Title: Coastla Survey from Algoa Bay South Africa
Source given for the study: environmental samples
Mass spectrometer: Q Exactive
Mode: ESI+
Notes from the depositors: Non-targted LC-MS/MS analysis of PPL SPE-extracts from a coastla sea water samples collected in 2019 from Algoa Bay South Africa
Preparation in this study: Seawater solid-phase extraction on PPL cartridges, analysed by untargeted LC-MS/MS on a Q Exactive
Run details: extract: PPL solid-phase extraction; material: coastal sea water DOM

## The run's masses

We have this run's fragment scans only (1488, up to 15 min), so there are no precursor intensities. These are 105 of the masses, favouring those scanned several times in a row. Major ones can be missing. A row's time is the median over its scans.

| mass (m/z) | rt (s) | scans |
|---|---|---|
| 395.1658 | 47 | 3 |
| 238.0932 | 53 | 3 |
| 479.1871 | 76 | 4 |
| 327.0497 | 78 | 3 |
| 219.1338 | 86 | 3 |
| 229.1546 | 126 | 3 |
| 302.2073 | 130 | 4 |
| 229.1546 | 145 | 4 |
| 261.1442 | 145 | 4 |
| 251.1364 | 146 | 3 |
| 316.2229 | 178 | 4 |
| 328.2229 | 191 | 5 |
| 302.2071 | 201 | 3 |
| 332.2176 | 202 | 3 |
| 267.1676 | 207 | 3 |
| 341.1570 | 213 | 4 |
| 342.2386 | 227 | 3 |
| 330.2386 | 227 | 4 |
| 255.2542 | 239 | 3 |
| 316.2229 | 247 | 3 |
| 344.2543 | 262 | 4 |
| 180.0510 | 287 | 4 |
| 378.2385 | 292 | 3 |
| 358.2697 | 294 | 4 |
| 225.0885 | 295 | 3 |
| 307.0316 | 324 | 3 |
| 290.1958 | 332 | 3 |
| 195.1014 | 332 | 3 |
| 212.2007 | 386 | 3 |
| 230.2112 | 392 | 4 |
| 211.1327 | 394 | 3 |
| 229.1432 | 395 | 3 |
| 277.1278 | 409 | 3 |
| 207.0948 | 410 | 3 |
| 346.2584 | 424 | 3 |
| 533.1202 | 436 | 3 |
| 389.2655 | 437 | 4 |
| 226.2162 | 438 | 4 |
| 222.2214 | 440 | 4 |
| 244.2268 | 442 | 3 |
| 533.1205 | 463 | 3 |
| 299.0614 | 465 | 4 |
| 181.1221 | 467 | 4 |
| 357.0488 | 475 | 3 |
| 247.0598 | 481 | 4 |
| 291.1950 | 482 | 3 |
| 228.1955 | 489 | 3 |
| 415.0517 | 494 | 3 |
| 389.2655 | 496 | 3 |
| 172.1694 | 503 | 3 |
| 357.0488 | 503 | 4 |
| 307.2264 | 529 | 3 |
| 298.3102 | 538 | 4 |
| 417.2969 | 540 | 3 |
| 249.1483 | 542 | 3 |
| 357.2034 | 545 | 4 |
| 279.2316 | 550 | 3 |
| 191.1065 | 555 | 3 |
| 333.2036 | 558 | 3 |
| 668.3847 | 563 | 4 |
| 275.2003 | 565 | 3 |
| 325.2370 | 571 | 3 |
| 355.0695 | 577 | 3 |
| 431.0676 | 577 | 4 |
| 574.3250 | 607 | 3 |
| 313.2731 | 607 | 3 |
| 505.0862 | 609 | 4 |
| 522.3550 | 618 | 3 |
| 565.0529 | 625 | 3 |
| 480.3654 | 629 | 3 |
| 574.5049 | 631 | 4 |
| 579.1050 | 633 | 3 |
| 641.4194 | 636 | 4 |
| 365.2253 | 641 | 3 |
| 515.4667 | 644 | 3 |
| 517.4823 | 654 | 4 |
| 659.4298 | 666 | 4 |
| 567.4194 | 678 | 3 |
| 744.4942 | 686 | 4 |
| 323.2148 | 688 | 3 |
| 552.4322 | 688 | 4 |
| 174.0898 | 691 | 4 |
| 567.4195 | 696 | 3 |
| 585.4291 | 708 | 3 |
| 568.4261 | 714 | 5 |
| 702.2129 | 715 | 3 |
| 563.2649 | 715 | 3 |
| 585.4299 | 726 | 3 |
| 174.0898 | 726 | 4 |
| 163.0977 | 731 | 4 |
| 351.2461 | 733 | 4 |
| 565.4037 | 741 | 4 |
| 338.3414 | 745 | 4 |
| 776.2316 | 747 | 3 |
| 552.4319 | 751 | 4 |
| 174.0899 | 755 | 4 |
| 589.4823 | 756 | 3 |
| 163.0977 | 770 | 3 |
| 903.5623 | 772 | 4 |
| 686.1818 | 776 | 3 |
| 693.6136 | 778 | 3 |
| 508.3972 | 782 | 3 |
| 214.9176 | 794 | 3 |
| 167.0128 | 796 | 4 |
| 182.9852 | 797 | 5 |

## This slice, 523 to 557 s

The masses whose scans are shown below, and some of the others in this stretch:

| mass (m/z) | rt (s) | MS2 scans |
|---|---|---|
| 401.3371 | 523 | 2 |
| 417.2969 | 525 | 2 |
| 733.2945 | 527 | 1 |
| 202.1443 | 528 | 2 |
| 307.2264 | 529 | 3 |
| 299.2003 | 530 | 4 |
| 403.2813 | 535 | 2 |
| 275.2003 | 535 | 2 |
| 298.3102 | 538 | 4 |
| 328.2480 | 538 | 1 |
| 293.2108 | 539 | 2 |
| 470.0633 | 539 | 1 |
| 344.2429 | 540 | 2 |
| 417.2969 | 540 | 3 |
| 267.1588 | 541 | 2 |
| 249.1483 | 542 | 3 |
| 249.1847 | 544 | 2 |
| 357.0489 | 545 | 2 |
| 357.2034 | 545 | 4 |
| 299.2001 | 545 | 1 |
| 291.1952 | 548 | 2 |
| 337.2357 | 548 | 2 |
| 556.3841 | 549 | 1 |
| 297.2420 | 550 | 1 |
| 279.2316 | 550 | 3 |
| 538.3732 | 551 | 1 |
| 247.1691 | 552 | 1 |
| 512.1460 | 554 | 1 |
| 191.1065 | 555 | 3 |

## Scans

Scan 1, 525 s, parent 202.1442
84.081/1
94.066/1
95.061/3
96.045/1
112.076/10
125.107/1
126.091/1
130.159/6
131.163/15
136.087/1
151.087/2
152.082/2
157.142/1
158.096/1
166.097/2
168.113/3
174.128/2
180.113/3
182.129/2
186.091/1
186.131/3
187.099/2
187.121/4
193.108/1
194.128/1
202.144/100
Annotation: Best ion formula, uncertain: C10H20NO3+.

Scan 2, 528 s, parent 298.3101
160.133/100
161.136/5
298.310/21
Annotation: Best ion formula, uncertain: C19H40NO+. This scan alone may not settle the call. Much of the strong signal is not assigned to this ion.

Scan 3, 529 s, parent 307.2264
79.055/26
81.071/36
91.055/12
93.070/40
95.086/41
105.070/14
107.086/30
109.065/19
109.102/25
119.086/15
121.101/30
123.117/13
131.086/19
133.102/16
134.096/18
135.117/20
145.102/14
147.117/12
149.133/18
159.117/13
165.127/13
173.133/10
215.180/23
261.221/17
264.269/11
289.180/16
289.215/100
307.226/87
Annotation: The ion is C19H31O3+.
Fragment ions: 79.055 C6H7+; 81.071 C6H9+; 91.055 C7H7+; 93.070 C7H9+; 95.086 C7H11+; 105.070 C8H9+; 107.086 C8H11+; 109.065 C7H9O+ (C12H22O2 lost); 109.102 C8H13+ (C11H18O3 lost); 119.086 C9H11+ (C10H20O3 lost); 121.101 C9H13+ (C10H18O3 lost); 123.117 C9H15+ (C10H16O3 lost); 131.086 C10H11+ (C9H20O3 lost); 133.102 C10H13+ (C9H18O3 lost); 135.117 C10H15+ (C9H16O3 lost); 145.102 C11H13+ (C8H18O3 lost); 147.117 C11H15+ (C8H16O3 lost); 149.133 C11H17+ (C8H14O3 lost); 159.117 C12H15+ (C7H16O3 lost); 165.127 C11H17O+ (C8H14O2 lost); 173.133 C13H17+ (C6H14O3 lost); 215.180 C16H23+ (C3H8O3 lost); 261.221 C18H29O+ (CH2O2 lost); 307.226 precursor

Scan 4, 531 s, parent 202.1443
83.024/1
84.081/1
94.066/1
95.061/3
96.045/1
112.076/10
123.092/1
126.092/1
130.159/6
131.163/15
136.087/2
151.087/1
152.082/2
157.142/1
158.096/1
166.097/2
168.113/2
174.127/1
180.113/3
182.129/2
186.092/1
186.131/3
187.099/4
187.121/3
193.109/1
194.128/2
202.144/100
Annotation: Best ion formula, uncertain: C10H20NO3+.

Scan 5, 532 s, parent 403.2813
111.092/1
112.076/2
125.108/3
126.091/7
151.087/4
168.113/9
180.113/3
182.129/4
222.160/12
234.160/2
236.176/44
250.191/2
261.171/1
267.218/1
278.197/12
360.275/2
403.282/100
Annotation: Fragments with one fitting formula: 168.113 C8H14N3O+, 151.087 C8H11N2O+, 126.091 C7H12NO+, 125.108 C7H13N2+. Candidate ion formulas, none certain: C21H35N6O2+, score 0.18. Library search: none.

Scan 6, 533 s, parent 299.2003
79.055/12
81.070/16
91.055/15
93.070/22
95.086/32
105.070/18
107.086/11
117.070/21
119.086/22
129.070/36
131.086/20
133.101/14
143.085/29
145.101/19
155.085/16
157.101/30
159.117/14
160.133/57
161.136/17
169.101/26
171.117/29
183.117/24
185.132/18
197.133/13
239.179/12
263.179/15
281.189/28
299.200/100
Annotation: The ion is C20H27O2+.
Fragment ions: 79.055 C6H7+; 81.070 C6H9+; 91.055 C7H7+; 93.070 C7H9+; 95.086 C7H11+; 105.070 C8H9+ (C12H18O2 lost); 107.086 C8H11+ (C12H16O2 lost); 117.070 C9H9+ (C11H18O2 lost); 119.086 C9H11+ (C11H16O2 lost); 129.070 C10H9+ (C10H18O2 lost); 131.086 C10H11+ (C10H16O2 lost); 133.101 C10H13+ (C10H14O2 lost); 143.085 C11H11+ (C9H16O2 lost); 145.101 C11H13+ (C9H14O2 lost); 155.085 C12H11+ (C8H16O2 lost); 157.101 C12H13+ (C8H14O2 lost); 159.117 C12H15+ (C8H12O2 lost); 169.101 C13H13+ (C7H14O2 lost); 171.117 C13H15+ (C7H12O2 lost); 183.117 C14H15+ (C6H12O2 lost); 185.132 C14H17+ (C6H10O2 lost); 197.133 C15H17+ (C5H10O2 lost); 239.179 C18H23+ (C2H4O2 lost); 263.179 C20H23+ (2 H2O lost); 299.200 precursor

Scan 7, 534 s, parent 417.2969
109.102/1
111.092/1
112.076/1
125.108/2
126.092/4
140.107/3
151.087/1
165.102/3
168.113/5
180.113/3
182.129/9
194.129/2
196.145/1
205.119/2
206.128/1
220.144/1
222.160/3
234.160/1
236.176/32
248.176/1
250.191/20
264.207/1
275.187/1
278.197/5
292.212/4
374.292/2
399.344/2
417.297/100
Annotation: Fragments with one fitting formula: 168.113 C8H14N3O+, 165.102 C9H13N2O+, 140.107 C8H14NO+, 126.092 C7H12NO+, 125.108 C7H13N2+. Candidate ion formulas, none certain: C22H37N6O2+, score 0.17. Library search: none.

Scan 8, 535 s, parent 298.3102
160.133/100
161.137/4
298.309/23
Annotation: Best ion formula, uncertain: C19H40NO+. Much of the strong signal is not assigned to this ion.

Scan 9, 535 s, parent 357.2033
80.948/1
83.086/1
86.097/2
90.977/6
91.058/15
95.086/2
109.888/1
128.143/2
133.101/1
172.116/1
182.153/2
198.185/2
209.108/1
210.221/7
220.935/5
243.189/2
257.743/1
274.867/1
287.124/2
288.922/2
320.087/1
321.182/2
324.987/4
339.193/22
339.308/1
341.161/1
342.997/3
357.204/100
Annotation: Ion C20H30NaO4+, likely [M+Na]+ of C20H30O4; structure open.

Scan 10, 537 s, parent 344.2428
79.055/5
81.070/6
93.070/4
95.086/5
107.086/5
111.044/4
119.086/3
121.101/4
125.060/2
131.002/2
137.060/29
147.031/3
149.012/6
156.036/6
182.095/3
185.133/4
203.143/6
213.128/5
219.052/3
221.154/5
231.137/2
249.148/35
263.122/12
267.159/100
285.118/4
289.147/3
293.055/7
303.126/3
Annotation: Ion C18H34NO5+, likely [M+NH4]+ of C18H30O5; structure open.
Fragment ions: 79.055 C6H7+; 81.070 C6H9+; 93.070 C7H9+; 95.086 C7H11+; 107.086 C8H11+; 137.060 C8H9O2+; 213.128 C15H17O+; 249.148 C15H21O3+; 267.159 C15H23O4+

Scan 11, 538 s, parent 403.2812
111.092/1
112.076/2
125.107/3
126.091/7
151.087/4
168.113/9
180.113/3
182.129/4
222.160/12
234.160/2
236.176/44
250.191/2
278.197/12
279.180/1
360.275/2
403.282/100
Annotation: Fragments with one fitting formula: 168.113 C8H14N3O+, 151.087 C8H11N2O+, 126.091 C7H12NO+, 125.107 C7H13N2+. Candidate ion formulas, none certain: C21H35N6O2+, score 0.19. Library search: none.

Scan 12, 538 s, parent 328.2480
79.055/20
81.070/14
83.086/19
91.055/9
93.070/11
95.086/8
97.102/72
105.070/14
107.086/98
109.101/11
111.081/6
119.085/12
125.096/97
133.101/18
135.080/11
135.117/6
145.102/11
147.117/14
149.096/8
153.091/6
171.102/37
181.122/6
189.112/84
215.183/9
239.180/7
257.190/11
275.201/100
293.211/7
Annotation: The ion is C18H34NO4+.
Fragment ions: 79.055 C6H7+; 81.070 C6H9+; 83.086 C6H11+; 91.055 C7H7+; 93.070 C7H9+; 95.086 C7H11+; 97.102 C7H13+; 105.070 C8H9+; 107.086 C8H11+; 109.101 C8H13+; 111.081 C7H11O+; 119.085 C9H11+; 125.096 C8H13O+; 133.101 C10H13+; 135.080 C9H11O+; 135.117 C10H15+ (C8H19NO4 lost); 145.102 C11H13+; 147.117 C11H15+; 149.096 C10H13O+; 153.091 C9H13O2+ (C9H21NO2 lost); 171.102 C9H15O3+ (C9H19NO lost); 181.122 C11H17O2+ (C7H17NO2 lost); 189.112 C9H17O4+ (C9H17N lost); 239.180 C18H23+; 257.190 C18H25O+; 275.201 C18H27O2+ (2 H2O + NH3 lost); 293.211 C18H29O3+ (H2O + NH3 lost)

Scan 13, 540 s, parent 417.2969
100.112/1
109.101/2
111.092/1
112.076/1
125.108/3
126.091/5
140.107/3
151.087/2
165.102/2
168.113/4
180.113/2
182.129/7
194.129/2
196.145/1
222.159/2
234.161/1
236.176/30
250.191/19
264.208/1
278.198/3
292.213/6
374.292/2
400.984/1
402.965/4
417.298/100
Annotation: Fragments with one fitting formula: 168.113 C8H14N3O+, 151.087 C8H11N2O+, 140.107 C8H14NO+, 126.091 C7H12NO+, 125.108 C7H13N2+, 109.101 C8H13+. Candidate ion formulas, none certain: C22H37N6O2+, score 0.17. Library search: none.

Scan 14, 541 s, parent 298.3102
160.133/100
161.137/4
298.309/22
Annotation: Best ion formula, uncertain: C19H40NO+. This scan alone may not settle the call. Much of the strong signal is not assigned to this ion.

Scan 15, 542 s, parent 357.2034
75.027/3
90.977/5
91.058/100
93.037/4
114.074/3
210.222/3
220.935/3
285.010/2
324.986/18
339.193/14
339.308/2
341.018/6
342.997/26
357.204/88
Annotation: Best ion formula, uncertain: C20H30NaO4+. This scan alone may not settle the call. Much of the strong signal is not assigned to this ion.

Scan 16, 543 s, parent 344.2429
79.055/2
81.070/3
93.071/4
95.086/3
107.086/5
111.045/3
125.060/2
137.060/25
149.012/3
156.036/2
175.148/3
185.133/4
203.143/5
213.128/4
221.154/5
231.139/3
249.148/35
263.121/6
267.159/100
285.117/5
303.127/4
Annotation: Ion C18H34NO5+, likely [M+NH4]+ of C18H30O5; structure open.
Fragment ions: 107.086 C8H11+; 137.060 C8H9O2+; 213.128 C15H17O+; 249.148 C15H21O3+; 267.159 C15H23O4+

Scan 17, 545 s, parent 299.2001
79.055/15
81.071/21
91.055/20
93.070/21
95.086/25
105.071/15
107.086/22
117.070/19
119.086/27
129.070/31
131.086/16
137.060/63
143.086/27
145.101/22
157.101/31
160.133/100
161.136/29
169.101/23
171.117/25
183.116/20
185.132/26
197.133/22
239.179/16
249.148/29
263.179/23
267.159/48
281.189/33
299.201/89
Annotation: The ion is C20H27O2+.
Fragment ions: 79.055 C6H7+; 81.071 C6H9+; 91.055 C7H7+; 93.070 C7H9+; 95.086 C7H11+; 105.071 C8H9+ (C12H18O2 lost); 107.086 C8H11+ (C12H16O2 lost); 117.070 C9H9+ (C11H18O2 lost); 119.086 C9H11+ (C11H16O2 lost); 129.070 C10H9+ (C10H18O2 lost); 131.086 C10H11+ (C10H16O2 lost); 137.060 C8H9O2+ (C12H18 lost); 143.086 C11H11+ (C9H16O2 lost); 145.101 C11H13+ (C9H14O2 lost); 157.101 C12H13+ (C8H14O2 lost); 169.101 C13H13+ (C7H14O2 lost); 171.117 C13H15+ (C7H12O2 lost); 183.116 C14H15+ (C6H12O2 lost); 185.132 C14H17+ (C6H10O2 lost); 197.133 C15H17+ (C5H10O2 lost); 239.179 C18H23+ (C2H4O2 lost); 299.201 precursor

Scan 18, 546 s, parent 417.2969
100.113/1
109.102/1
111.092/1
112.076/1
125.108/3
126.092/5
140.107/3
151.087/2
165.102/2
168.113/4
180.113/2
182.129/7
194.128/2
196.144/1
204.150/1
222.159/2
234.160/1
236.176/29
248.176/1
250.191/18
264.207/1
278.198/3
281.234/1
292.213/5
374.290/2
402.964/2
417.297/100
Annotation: Fragments with one fitting formula: 168.113 C8H14N3O+, 165.102 C9H13N2O+, 151.087 C8H11N2O+, 140.107 C8H14NO+, 126.092 C7H12NO+, 125.108 C7H13N2+. Candidate ion formulas, none certain: C22H37N6O2+, score 0.17. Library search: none.

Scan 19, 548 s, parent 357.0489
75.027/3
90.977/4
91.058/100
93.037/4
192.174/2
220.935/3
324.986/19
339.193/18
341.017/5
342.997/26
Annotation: Candidate ion formulas, none certain: C15H18ClN2O2S2+, score 0.14. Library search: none.

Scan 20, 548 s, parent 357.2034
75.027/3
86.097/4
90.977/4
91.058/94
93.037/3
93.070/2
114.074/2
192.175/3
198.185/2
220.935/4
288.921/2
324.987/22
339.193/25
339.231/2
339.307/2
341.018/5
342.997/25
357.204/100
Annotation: Best ion formula, uncertain: C20H30NaO4+. This scan alone may not settle the call. Much of the strong signal is not assigned to this ion.

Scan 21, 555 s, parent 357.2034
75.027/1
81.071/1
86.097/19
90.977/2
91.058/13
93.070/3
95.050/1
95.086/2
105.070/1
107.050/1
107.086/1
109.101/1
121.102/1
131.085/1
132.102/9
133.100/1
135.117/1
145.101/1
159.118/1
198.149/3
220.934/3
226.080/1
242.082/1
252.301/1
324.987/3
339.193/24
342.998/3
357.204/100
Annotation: Neutral losses: H2O to 339.193. Fragments with one fitting formula: 135.117 C10H15+, 132.102 C6H14NO2+, 95.086 C7H11+, 95.050 C6H7O+, 93.070 C7H9+, 86.097 C5H12N+. Commonly read as 86.097 (leucine or isoleucine immonium), though other structures fit. Formula: undetermined. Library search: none.

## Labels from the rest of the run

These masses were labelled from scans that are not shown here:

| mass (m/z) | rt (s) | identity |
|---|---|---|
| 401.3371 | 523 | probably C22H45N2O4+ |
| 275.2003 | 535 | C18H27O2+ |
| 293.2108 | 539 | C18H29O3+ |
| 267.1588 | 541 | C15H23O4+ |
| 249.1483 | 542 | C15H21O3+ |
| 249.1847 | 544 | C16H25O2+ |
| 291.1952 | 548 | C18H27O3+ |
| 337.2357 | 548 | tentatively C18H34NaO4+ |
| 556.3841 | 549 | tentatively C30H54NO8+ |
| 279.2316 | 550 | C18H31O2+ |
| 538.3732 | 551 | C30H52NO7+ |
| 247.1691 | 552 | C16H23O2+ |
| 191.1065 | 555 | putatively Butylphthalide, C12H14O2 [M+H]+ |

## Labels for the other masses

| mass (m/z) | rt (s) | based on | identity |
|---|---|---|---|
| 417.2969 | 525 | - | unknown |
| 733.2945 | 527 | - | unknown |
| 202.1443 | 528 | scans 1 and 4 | tentatively C10H20NO3+ |
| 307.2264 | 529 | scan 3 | C19H31O3+ |
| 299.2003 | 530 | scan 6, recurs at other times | C20H27O2+ (perhaps background, or a peak's tail) |
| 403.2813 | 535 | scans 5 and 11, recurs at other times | unknown (perhaps background, or a peak's tail) |
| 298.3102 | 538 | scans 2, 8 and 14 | tentatively C19H40NO+ (the spectrum may be mixed) |
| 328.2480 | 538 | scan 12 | C18H34NO4+ |
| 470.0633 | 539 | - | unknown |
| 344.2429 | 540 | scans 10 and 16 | probably C18H30O5 [M+NH4]+ |
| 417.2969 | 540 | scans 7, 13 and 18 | unknown |
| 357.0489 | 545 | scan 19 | unknown |
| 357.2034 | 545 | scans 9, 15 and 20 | probably C20H30O4 [M+Na]+ |
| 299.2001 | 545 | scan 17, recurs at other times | C20H27O2+ (perhaps background, or a peak's tail) |
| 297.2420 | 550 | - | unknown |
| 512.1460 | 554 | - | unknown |